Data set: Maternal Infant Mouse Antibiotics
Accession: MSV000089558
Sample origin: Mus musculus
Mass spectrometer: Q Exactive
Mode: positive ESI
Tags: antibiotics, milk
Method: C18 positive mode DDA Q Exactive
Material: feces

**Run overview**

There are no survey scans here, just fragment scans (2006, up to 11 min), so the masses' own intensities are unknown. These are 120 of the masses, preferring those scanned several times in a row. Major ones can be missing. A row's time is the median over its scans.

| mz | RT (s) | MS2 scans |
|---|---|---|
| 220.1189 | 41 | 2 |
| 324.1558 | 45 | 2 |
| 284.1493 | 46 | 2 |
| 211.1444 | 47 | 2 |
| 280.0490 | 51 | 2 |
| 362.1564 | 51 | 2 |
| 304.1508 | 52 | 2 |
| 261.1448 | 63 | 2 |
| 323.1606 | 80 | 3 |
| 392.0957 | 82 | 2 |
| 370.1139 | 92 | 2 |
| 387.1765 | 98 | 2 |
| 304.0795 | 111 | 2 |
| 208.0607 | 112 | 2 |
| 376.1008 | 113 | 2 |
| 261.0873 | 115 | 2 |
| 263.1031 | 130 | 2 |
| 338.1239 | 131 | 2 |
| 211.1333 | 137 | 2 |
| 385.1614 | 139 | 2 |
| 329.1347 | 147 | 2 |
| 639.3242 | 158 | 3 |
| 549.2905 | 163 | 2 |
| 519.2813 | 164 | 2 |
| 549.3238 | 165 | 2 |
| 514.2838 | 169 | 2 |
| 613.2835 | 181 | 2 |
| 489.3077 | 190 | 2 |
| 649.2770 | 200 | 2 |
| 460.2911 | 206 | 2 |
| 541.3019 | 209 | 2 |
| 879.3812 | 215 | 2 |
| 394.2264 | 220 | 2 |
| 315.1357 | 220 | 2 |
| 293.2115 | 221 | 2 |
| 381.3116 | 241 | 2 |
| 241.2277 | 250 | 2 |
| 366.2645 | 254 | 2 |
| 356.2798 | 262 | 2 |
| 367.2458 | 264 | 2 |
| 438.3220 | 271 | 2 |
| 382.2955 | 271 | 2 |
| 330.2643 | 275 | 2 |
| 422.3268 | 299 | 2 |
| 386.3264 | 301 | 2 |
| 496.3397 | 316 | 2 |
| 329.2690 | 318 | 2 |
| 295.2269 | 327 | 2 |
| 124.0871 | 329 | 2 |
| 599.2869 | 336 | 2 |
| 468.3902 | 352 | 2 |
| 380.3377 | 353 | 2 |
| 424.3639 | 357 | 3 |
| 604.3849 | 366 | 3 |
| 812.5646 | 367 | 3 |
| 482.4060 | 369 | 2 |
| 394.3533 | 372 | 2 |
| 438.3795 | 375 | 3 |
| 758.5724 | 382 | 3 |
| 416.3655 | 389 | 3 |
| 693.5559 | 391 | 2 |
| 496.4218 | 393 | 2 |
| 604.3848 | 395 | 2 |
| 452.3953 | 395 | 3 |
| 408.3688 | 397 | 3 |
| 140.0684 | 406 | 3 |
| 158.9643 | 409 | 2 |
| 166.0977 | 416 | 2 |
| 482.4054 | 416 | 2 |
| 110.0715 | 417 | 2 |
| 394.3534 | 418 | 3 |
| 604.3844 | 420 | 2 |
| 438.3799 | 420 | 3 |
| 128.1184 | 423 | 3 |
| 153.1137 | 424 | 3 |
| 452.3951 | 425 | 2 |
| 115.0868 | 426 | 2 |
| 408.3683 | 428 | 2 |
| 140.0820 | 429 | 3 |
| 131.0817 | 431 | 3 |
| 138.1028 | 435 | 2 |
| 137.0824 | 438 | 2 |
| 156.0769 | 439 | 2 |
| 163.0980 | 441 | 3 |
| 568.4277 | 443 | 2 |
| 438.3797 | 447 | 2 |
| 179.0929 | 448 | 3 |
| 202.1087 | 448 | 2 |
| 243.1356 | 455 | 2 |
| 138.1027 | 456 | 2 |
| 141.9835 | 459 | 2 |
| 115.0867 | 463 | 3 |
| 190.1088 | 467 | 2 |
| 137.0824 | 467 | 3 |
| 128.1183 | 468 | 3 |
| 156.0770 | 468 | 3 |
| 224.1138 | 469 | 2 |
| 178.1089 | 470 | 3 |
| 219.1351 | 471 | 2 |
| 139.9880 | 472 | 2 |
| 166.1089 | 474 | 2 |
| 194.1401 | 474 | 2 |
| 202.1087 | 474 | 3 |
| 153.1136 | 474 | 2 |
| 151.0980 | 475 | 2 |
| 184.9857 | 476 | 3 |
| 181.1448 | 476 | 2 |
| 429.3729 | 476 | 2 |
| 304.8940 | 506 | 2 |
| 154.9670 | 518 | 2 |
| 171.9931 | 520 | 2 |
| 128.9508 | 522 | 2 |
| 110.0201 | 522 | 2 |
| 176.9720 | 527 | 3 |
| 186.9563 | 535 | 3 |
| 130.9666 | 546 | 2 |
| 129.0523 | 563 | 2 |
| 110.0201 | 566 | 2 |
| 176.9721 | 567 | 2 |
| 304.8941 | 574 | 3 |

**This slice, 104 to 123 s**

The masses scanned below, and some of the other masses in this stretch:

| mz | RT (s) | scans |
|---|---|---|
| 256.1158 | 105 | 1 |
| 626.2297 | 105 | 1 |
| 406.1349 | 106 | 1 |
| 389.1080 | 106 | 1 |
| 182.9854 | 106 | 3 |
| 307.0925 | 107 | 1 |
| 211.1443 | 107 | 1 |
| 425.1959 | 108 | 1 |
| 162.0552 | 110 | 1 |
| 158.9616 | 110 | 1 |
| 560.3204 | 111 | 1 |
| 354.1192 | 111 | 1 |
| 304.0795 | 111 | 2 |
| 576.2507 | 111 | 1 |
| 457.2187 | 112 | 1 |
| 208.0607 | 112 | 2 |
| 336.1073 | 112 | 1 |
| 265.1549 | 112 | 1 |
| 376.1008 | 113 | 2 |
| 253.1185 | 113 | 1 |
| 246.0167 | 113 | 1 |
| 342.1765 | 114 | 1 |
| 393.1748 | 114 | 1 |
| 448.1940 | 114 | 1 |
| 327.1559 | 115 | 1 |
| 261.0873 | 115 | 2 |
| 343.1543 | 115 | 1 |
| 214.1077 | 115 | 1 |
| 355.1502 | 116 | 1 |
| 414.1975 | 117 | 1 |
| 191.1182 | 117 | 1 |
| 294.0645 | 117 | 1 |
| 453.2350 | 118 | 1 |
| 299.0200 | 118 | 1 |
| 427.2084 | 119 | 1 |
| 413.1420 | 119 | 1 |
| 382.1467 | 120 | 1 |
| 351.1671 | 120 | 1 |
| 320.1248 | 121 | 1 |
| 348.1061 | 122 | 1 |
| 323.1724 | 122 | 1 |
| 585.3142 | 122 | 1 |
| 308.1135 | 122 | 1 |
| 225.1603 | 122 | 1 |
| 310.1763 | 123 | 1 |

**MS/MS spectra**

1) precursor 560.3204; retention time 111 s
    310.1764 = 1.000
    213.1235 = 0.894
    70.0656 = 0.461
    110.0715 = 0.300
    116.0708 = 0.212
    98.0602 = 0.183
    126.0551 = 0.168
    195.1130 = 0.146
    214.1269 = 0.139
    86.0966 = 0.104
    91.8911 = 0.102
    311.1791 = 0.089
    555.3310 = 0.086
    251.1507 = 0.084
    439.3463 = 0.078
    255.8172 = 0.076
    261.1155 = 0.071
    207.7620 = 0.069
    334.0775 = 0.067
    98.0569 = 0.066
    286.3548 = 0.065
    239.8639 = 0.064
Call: Likely formula C27H41N7O6 ([M+H]+, ion C27H42N7O6+). Estimated probability 0.74.
Peak assignments:
m/z 70.0656 C4H8N+
m/z 86.0966 C5H12N+
m/z 98.0602 C5H8NO+
m/z 110.0715 C5H8N3+
m/z 116.0708 C5H10NO2+
m/z 126.0551 C6H8NO2+
m/z 195.1130 C10H15N2O2+
m/z 213.1235 C10H17N2O3+
m/z 251.1507 C12H19N4O2+
m/z 310.1764 C15H24N3O4+

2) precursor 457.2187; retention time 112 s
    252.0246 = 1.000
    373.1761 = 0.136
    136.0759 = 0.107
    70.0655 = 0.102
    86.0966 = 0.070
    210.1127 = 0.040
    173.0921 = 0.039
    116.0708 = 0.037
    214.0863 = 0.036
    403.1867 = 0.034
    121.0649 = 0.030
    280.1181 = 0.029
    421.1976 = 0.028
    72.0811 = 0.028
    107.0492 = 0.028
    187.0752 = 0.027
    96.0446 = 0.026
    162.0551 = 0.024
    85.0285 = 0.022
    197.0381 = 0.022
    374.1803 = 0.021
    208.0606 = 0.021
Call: Ion formula probably C21H33N2O9+. This scan alone may not settle the call.

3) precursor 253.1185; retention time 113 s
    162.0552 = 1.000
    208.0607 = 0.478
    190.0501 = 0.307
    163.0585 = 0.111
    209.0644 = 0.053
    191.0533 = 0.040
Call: Likely formula C12H13NO4 ([M+NH4]+, ion C12H17N2O4+). Estimated probability 0.86.
Peak assignments:
m/z 162.0552 C9H8NO2+ (C3H9NO2 lost)
m/z 190.0501 C10H8NO3+
m/z 208.0607 C10H10NO4+ (C2H7N lost)

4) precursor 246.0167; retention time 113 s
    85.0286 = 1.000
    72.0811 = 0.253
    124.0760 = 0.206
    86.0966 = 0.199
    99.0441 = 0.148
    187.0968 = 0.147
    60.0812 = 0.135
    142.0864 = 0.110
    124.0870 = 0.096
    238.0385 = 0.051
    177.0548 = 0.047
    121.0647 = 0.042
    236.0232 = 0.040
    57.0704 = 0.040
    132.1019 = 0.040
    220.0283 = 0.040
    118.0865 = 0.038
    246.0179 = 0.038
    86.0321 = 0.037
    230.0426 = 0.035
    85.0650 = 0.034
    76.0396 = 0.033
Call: Small ions: 99.0441 C5H7O2+, 85.0286 C4H5O2+. Commonly read as 85.0286 (the acylcarnitine marker), though other structures fit. Tentative formulas, best first: C8H9NO6P+, score 0.26.

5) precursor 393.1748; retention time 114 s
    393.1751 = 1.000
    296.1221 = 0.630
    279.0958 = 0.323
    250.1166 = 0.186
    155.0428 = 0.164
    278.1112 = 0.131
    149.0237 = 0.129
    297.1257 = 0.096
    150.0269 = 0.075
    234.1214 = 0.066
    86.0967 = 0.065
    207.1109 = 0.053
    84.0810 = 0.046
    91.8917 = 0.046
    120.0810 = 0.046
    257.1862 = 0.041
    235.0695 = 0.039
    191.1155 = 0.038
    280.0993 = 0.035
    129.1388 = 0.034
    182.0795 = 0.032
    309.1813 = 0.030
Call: Likely formula C16H26N4O6 ([M+Na]+, ion C16H26N4NaO6+). Estimated probability 0.97.
Peak assignments:
m/z 84.0810 C5H10N+
m/z 86.0967 C5H12N+
m/z 120.0810 C8H10N+
m/z 129.1388 C7H17N2+
m/z 149.0237 C8H5O3+
m/z 150.0269 C4H5N3NaO2+
m/z 155.0428 C4H8N2NaO3+
m/z 182.0795 C7H13NNaO3+
m/z 191.1155 C9H16N2NaO+
m/z 207.1109 C9H16N2NaO2+ (C7H10N2O4 lost)
m/z 234.1214 C10H17N3NaO2+ (C6H9NO4 lost)
m/z 235.0695 C9H12N2NaO4+ (C7H14N2O2 lost)
m/z 250.1166 C10H17N3NaO3+ (C6H9NO3 lost)
m/z 257.1862 C13H25N2O3+ (C3HN2NaO3 lost)
m/z 278.1112 C11H17N3NaO4+ (C5H9NO2 lost)
m/z 279.0958 C11H16N2NaO5+ (C5H10N2O lost)
m/z 296.1221 C11H19N3NaO5+ (C5H7NO lost)
m/z 309.1813 C16H25N2O4+ (HN2NaO2 lost)
m/z 393.1751 C16H26N4NaO6+ precursor

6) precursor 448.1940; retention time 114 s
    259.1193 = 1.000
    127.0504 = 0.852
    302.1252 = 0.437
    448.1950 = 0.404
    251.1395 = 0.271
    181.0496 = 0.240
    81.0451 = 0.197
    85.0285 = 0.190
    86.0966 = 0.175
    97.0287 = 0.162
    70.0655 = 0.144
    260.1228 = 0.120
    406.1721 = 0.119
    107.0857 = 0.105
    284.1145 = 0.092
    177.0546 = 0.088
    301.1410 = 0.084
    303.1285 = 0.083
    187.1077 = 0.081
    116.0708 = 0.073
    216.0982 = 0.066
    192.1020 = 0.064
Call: Small ions: 127.0504 C5H7N2O2+, 116.0708 C5H10NO2+, 107.0857 C8H11+, 97.0287 C5H5O2+, 86.0966 C5H12N+, 85.0285 C4H5O2+, 81.0451 C4H5N2+, 70.0655 C4H8N+. Commonly read as 86.0966 (leucine or isoleucine immonium), though other structures fit. Tentative formulas, best first: C19H26N7O6+, score 0.20.

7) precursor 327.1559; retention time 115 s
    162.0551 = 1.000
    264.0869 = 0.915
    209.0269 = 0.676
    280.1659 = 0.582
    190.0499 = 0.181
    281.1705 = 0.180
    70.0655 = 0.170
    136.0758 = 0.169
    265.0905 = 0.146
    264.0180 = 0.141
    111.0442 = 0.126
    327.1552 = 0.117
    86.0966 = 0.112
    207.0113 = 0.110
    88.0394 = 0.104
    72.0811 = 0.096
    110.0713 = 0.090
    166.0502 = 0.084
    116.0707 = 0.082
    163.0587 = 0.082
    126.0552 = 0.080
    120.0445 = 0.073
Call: Small ions: 136.0758 C8H10NO+, 126.0552 C6H8NO2+, 116.0707 C5H10NO2+, 111.0442 C6H7O2+, 110.0713 C5H8N3+, 88.0394 C3H6NO2+, 86.0966 C5H12N+, 72.0811 C4H10N+, 70.0655 C4H8N+. Commonly read as 136.0758 (tyrosine immonium), 70.0655 (proline immonium), though other structures fit.

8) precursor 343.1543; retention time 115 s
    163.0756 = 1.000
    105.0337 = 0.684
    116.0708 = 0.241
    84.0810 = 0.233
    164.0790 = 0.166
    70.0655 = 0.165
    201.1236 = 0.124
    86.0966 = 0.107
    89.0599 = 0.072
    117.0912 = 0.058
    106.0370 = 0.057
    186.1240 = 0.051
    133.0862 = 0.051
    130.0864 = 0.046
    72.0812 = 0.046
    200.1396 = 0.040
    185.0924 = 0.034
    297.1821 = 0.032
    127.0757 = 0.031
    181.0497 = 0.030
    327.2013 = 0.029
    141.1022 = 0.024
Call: Small ions: 133.0862 C6H13O3+, 117.0912 C6H13O2+, 116.0708 C5H10NO2+, 89.0599 C4H9O2+, 86.0966 C5H12N+, 84.0810 C5H10N+, 70.0655 C4H8N+. Commonly read as 84.0810 (lysine or pipecolate immonium), 70.0655 (proline immonium), though other structures fit.

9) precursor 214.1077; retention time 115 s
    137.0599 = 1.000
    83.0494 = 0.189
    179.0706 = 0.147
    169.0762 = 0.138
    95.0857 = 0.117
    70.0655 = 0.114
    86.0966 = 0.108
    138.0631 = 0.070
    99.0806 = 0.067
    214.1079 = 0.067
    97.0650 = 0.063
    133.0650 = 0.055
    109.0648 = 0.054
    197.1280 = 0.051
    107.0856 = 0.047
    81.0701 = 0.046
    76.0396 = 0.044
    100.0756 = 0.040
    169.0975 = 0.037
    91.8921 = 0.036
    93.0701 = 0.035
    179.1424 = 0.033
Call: Likely formula C10H12O4 ([M+NH4]+, ion C10H16NO4+). Estimated probability 0.91.
Peak assignments:
m/z 81.0701 C6H9+ (C4H7NO4 lost)
m/z 83.0494 C5H7O+ (C5H9NO3 lost)
m/z 95.0857 C7H11+ (C3H5NO4 lost)
m/z 97.0650 C6H9O+ (C4H7NO3 lost)
m/z 99.0806 C6H11O+ (C4H5NO3 lost)
m/z 107.0856 C8H11+ (C2H5NO4 lost)
m/z 109.0648 C7H9O+ (C3H7NO3 lost)
m/z 133.0650 C9H9O+
m/z 137.0599 C8H9O2+ (C2H7NO2 lost)
m/z 179.0706 C10H11O3+ (H2O + NH3 lost)
m/z 214.1079 C10H16NO4+ precursor

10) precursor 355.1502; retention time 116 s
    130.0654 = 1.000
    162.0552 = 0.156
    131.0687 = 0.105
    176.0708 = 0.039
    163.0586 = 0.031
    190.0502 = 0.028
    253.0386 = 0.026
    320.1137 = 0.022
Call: Likely formula C16H19NO7 ([M+NH4]+, ion C16H23N2O7+). Estimated probability 0.97. Class: Indoles and derivatives.
Ranked candidates for C16H19NO7 [M+NH4]+:
1-DL-(Indole-3-acetyl)-myo-inositol, O=C(Cc1c[nH]c2ccccc12)OC1C(O)C(O)C(O)C(O)C1O: 48%
Iaa-glucose, O=C(Cc1c[nH]c2ccccc12)OC1OC(CO)C(O)C(O)C1O: 3%
other: 49%
Peak assignments:
m/z 130.0654 C9H8N+
m/z 162.0552 C9H8NO2+ (C7H15NO5 lost)

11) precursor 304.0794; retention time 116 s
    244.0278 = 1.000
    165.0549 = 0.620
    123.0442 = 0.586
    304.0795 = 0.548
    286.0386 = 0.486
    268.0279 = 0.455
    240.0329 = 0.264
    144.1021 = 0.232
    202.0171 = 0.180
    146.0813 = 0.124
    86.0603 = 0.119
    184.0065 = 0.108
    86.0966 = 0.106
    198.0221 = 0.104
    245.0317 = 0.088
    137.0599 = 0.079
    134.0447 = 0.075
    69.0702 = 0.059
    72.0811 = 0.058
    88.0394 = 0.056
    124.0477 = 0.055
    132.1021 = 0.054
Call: Ion formula probably C13H15NNaO6+. This ion alone may not settle the call. Some main peaks are unassigned, so the spectrum may be mixed.

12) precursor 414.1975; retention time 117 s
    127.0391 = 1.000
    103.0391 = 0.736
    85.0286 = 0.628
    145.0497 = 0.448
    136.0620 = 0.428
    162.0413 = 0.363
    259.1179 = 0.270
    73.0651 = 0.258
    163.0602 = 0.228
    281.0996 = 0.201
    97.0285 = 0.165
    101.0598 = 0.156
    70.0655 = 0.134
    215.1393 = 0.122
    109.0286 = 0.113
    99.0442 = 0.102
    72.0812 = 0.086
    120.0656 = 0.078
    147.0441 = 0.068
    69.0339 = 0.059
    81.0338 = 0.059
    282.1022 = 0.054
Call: Likely formula C16H28O11 ([M+NH4]+, ion C16H32NO11+). Estimated probability 0.96.
Peak assignments:
m/z 69.0339 C4H5O+
m/z 73.0651 C4H9O+
m/z 81.0338 C5H5O+
m/z 85.0286 C4H5O2+
m/z 97.0285 C5H5O2+
m/z 99.0442 C5H7O2+
m/z 101.0598 C5H9O2+
m/z 103.0391 C4H7O3+
m/z 109.0286 C6H5O2+
m/z 127.0391 C6H7O3+
m/z 145.0497 C6H9O4+
m/z 147.0441 C9H7O2+
m/z 163.0602 C6H11O5+

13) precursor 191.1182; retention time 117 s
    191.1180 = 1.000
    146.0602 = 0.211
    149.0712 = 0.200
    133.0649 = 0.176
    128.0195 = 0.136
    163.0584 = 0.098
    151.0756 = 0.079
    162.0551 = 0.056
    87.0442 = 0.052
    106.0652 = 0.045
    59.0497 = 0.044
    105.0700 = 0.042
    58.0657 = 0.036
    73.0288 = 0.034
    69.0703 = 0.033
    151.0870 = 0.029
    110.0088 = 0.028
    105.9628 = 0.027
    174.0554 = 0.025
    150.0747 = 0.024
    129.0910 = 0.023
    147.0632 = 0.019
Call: Ion formula probably C11H15N2O+. Estimated probability 0.74.
Peak assignments:
m/z 58.0657 C3H8N+ (C8H7NO lost)
m/z 59.0497 C3H7O+ (C8H8N2 lost)
m/z 69.0703 C5H9+ (C6H6N2O lost)
m/z 105.0700 C8H9+ (C3H6N2O lost)
m/z 106.0652 C7H8N+ (C4H7NO lost)
m/z 133.0649 C9H9O+ (C2H6N2 lost)
m/z 146.0602 C9H8NO+ (C2H7N lost)
m/z 149.0712 C8H9N2O+ (C3H6 lost)
m/z 151.0870 C8H11N2O+ (C3H4 lost)
m/z 191.1180 C11H15N2O+ precursor

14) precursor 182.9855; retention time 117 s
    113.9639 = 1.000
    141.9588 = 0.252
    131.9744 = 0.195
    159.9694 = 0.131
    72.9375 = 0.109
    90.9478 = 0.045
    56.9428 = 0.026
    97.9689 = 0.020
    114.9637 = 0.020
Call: Reads as inorganic or metal-containing ion. Estimated probability 0.80.

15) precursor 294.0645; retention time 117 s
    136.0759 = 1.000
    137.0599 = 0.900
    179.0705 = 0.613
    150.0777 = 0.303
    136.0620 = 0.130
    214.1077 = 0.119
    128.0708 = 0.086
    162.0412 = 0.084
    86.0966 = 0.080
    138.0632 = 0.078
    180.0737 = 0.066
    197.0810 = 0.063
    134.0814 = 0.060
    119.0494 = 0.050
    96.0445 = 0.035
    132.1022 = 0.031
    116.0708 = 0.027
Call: Losses from the precursor: SO3 to 214.1077. Small ions: 162.0412 C6H4N5O+, 150.0777 C6H8N5+, 137.0599 C8H9O2+, 136.0759 C8H10NO+, 136.0620 C5H6N5+, 134.0814 C5H12NO3+, 128.0708 C6H10NO2+, 86.0966 C5H12N+. Commonly read as 136.0759 (tyrosine immonium), though other structures fit. Tentative formulas, best first: C10H16NO7S+, score 0.14.

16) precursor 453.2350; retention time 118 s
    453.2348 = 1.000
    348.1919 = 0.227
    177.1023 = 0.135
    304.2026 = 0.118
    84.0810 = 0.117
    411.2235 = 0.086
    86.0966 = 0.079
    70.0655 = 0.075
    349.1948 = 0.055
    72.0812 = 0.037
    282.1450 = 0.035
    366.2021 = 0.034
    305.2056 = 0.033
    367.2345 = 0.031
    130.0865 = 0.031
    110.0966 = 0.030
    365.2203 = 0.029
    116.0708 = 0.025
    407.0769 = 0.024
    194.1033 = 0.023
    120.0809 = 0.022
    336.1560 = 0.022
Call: Ion formula probably C21H33N4O7+. Estimated probability 0.61.
Peak assignments:
m/z 70.0655 C4H8N+
m/z 72.0812 C4H10N+
m/z 84.0810 C5H10N+
m/z 86.0966 C5H12N+
m/z 110.0966 C7H12N+
m/z 116.0708 C5H10NO2+
m/z 120.0809 C8H10N+
m/z 130.0865 C6H12NO2+
m/z 177.1023 C10H13N2O+
m/z 194.1033 C7H16NO5+
m/z 282.1450 C13H20N3O4+ (C8H13NO3 lost)
m/z 304.2026 C17H26N3O2+ (C4H7NO5 lost)
m/z 336.1560 C16H22N3O5+ (C5H11NO2 lost)
m/z 348.1919 C18H26N3O4+ (C3H7NO3 lost)
m/z 365.2203 C20H31NO5+•
m/z 366.2021 C18H28N3O5+ (C3H5NO2 lost)
m/z 367.2345 C18H31N4O4+ (C3H2O3 lost)
m/z 411.2235 C19H31N4O6+ (C2H2O lost)
m/z 453.2348 C21H33N4O7+ precursor

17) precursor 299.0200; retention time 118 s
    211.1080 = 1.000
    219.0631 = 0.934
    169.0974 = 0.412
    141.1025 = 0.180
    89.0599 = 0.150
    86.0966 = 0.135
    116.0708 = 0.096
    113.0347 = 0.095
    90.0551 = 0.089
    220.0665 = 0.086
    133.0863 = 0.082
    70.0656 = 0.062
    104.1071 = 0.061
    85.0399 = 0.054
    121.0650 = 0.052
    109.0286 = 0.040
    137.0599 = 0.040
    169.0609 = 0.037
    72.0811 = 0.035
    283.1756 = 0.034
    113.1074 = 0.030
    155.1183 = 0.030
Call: Losses from the precursor: SO3 to 219.0631. Small ions: 116.0708 C5H10NO2+, 113.0347 C4H5N2O2+, 90.0551 C3H8NO2+, 89.0599 C4H9O2+, 86.0966 C5H12N+, 85.0399 C3H5N2O+, 70.0656 C4H8N+.

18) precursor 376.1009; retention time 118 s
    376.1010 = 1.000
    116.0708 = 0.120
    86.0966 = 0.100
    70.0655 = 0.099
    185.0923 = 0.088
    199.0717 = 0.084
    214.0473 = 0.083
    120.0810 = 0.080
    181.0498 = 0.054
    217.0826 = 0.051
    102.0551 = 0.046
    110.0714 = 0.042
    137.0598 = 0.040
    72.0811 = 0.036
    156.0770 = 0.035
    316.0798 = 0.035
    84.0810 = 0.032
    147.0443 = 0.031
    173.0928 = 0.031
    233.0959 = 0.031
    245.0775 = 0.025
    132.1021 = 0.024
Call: Composition C16H19NNaO8+; not identified further. This ion alone may not settle the call. Estimated probability 0.93.
Peak assignments:
m/z 70.0655 C4H8N+
m/z 72.0811 C4H10N+
m/z 84.0810 C5H10N+
m/z 86.0966 C5H12N+
m/z 102.0551 C4H8NO2+
m/z 116.0708 C5H10NO2+
m/z 120.0810 C8H10N+
m/z 132.1021 C6H14NO2+
m/z 137.0598 C8H9O2+
m/z 147.0443 C9H7O2+
m/z 181.0498 C9H9O4+ (C7H10NNaO4 lost)
m/z 214.0473 C10H9NNaO3+ (C6H10O5 lost)
m/z 316.0798 C14H15NNaO6+ (C2H4O2 lost)
m/z 376.1010 C16H19NNaO8+ precursor

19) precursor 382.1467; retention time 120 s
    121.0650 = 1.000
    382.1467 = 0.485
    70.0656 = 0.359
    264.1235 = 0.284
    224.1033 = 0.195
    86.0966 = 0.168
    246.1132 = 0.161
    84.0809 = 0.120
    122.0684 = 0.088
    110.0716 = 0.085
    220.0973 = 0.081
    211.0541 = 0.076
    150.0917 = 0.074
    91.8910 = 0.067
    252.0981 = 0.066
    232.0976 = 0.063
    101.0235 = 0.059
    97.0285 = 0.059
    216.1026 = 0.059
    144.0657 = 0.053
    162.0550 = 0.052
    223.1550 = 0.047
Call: Small ions: 150.0917 C9H12NO+, 144.0657 C6H10NO3+, 121.0650 C8H9O+, 110.0716 C5H8N3+, 101.0235 C4H5O3+, 97.0285 C5H5O2+, 86.0966 C5H12N+, 84.0809 C5H10N+, 70.0656 C4H8N+. Commonly read as 86.0966 (leucine or isoleucine immonium), 70.0656 (proline immonium), though other structures fit.

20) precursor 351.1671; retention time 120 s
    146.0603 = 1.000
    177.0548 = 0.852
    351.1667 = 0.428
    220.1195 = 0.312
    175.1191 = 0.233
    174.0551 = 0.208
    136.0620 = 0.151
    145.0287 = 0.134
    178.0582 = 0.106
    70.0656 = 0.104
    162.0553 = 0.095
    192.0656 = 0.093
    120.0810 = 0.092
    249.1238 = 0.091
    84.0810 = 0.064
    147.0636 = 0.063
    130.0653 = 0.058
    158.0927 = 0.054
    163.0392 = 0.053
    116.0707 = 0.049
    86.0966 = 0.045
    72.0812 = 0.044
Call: Likely formula C16H22N4O5 ([M+H]+, ion C16H23N4O5+). Estimated probability 0.95.
Ranked candidates for C16H22N4O5 [M+H]+:
COc1cc(C=CC(=O)NC(CCCNC(=N)N)C(=O)O)ccc1O (in silico): 15%
COC(=Cc1ccc(O)cc1)C(=O)NC(=N)NCCCC(N)C(=O)O: 6%
COc1cc(C=CC(=O)O)ccc1OC(=O)C(N)CCCN=C(N)N: 3%
other: 76%
Peak assignments:
m/z 70.0656 C4H8N+
m/z 72.0812 C4H10N+
m/z 84.0810 C5H10N+
m/z 86.0966 C5H12N+
m/z 116.0707 C5H10NO2+
m/z 120.0810 C8H10N+
m/z 130.0653 C9H8N+
m/z 145.0287 C9H5O2+
m/z 146.0603 C9H8NO+
m/z 158.0927 C6H12N3O2+ (C10H11NO3 lost)
m/z 162.0553 C9H8NO2+ (C7H15N3O3 lost)
m/z 163.0392 C9H7O3+ (C7H16N4O2 lost)
m/z 174.0551 C10H8NO2+ (C6H15N3O3 lost)
m/z 175.1191 C6H15N4O2+ (C10H8O3 lost)
m/z 177.0548 C10H9O3+ (C6H14N4O2 lost)
m/z 192.0656 C10H10NO3+ (C6H13N3O2 lost)
m/z 249.1238 C13H17N2O3+ (C3H6N2O2 lost)
m/z 351.1667 C16H23N4O5+ precursor

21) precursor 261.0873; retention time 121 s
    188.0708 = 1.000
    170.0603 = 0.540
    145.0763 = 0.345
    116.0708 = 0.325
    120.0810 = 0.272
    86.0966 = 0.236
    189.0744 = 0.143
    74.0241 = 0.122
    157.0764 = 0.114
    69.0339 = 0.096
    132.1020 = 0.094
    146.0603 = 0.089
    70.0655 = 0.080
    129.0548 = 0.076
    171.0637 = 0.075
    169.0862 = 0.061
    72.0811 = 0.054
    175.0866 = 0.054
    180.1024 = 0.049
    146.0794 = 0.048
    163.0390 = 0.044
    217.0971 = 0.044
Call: Tentatively O=C(O)C1Cc2c([nH]c3ccccc23)C(C(=O)O)N1 (C13H12N2O4, [M+H]+). Estimated probability 0.52.
Ranked candidates for C13H12N2O4 [M+H]+:
O=C(O)C1Cc2c([nH]c3ccccc23)C(C(=O)O)N1: 52%
O=CC(=O)NC(Cc1c[nH]c2ccccc12)C(=O)O (in silico): 3%
other: 45%
Peak assignments:
m/z 69.0339 C4H5O+ (C9H8N2O3 lost)
m/z 70.0655 C4H8N+ (C9H5NO4 lost)
m/z 74.0241 C2H4NO2+ (C11H9NO2 lost)
m/z 120.0810 C8H10N+ (C5H3NO4 lost)
m/z 129.0548 C6H9O3+ (C7H4N2O lost)
m/z 145.0763 C9H9N2+ (C4H4O4 lost)
m/z 146.0603 C9H8NO+ (C4H5NO3 lost)
m/z 157.0764 C10H9N2+ (C3H4O4 lost)
m/z 163.0390 C9H7O3+ (C4H6N2O lost)
m/z 170.0603 C11H8NO+ (C2H5NO3 lost)
m/z 175.0866 C10H11N2O+ (C3H2O3 lost)
m/z 188.0708 C11H10NO2+ (C2H3NO2 lost)
m/z 217.0971 C12H13N2O2+ (CO2 lost)

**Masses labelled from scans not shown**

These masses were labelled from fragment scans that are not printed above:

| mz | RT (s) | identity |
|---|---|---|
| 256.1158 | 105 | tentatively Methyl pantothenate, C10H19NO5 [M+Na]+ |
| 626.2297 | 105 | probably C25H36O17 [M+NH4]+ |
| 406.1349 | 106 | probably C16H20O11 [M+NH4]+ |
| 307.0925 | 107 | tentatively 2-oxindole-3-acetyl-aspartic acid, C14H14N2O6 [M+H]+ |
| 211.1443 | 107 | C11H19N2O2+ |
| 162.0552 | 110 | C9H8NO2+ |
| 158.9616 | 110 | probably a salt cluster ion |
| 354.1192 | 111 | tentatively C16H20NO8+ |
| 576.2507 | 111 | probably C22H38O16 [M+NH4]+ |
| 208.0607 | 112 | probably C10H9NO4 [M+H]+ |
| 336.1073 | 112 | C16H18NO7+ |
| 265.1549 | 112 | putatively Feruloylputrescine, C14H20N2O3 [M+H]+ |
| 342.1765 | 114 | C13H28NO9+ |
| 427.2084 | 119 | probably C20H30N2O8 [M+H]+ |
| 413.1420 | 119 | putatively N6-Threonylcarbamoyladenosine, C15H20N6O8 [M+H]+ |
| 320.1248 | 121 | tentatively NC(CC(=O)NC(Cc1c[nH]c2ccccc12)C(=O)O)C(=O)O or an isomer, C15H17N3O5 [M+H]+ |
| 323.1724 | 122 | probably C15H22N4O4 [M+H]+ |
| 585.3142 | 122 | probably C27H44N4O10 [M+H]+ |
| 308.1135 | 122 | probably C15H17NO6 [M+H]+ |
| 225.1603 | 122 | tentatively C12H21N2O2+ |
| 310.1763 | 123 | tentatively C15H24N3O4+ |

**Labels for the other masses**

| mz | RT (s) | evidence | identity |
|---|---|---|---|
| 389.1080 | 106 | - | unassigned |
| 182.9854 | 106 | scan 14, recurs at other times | probably an inorganic or metal-containing ion (perhaps background, or a peak's tail) |
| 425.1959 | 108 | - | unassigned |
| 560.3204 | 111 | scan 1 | probably C27H41N7O6 [M+H]+ |
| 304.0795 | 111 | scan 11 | tentatively C13H15NNaO6+ (the spectrum may be mixed) |
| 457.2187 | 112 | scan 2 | tentatively C21H33N2O9+ |
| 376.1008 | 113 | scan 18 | probably C16H19NNaO8+ |
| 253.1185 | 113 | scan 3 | probably C12H13NO4 [M+NH4]+ |
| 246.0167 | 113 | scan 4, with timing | probably [M+K]+ of the molecule that gives 208.0607 (C10H9NO4) |
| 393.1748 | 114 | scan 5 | probably C16H26N4O6 [M+Na]+ |
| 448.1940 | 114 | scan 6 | unassigned |
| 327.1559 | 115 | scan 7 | unassigned |
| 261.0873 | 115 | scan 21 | tentatively O=C(O)C1Cc2c([nH]c3ccccc23)C(C(=O)O)N1, C13H12N2O4 [M+H]+ |
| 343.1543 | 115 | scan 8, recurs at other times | unassigned (perhaps background, or a peak's tail) |
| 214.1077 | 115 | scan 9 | probably C10H12O4 [M+NH4]+ |
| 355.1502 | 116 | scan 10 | probably C16H19NO7 [M+NH4]+ |
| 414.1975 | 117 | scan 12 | probably C16H28O11 [M+NH4]+ |
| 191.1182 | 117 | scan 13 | tentatively C11H15N2O+ |
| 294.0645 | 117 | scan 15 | unassigned |
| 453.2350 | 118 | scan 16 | tentatively C21H33N4O7+ |
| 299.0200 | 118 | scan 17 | unassigned |
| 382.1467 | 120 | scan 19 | unassigned |
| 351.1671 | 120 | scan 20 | probably C16H22N4O5 [M+H]+ |
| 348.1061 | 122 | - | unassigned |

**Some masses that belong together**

- At 112 s, 2 masses probably come from one molecule, C10H9NO4: 208.0607 [M+H]+ and 246.0167 [M+K]+.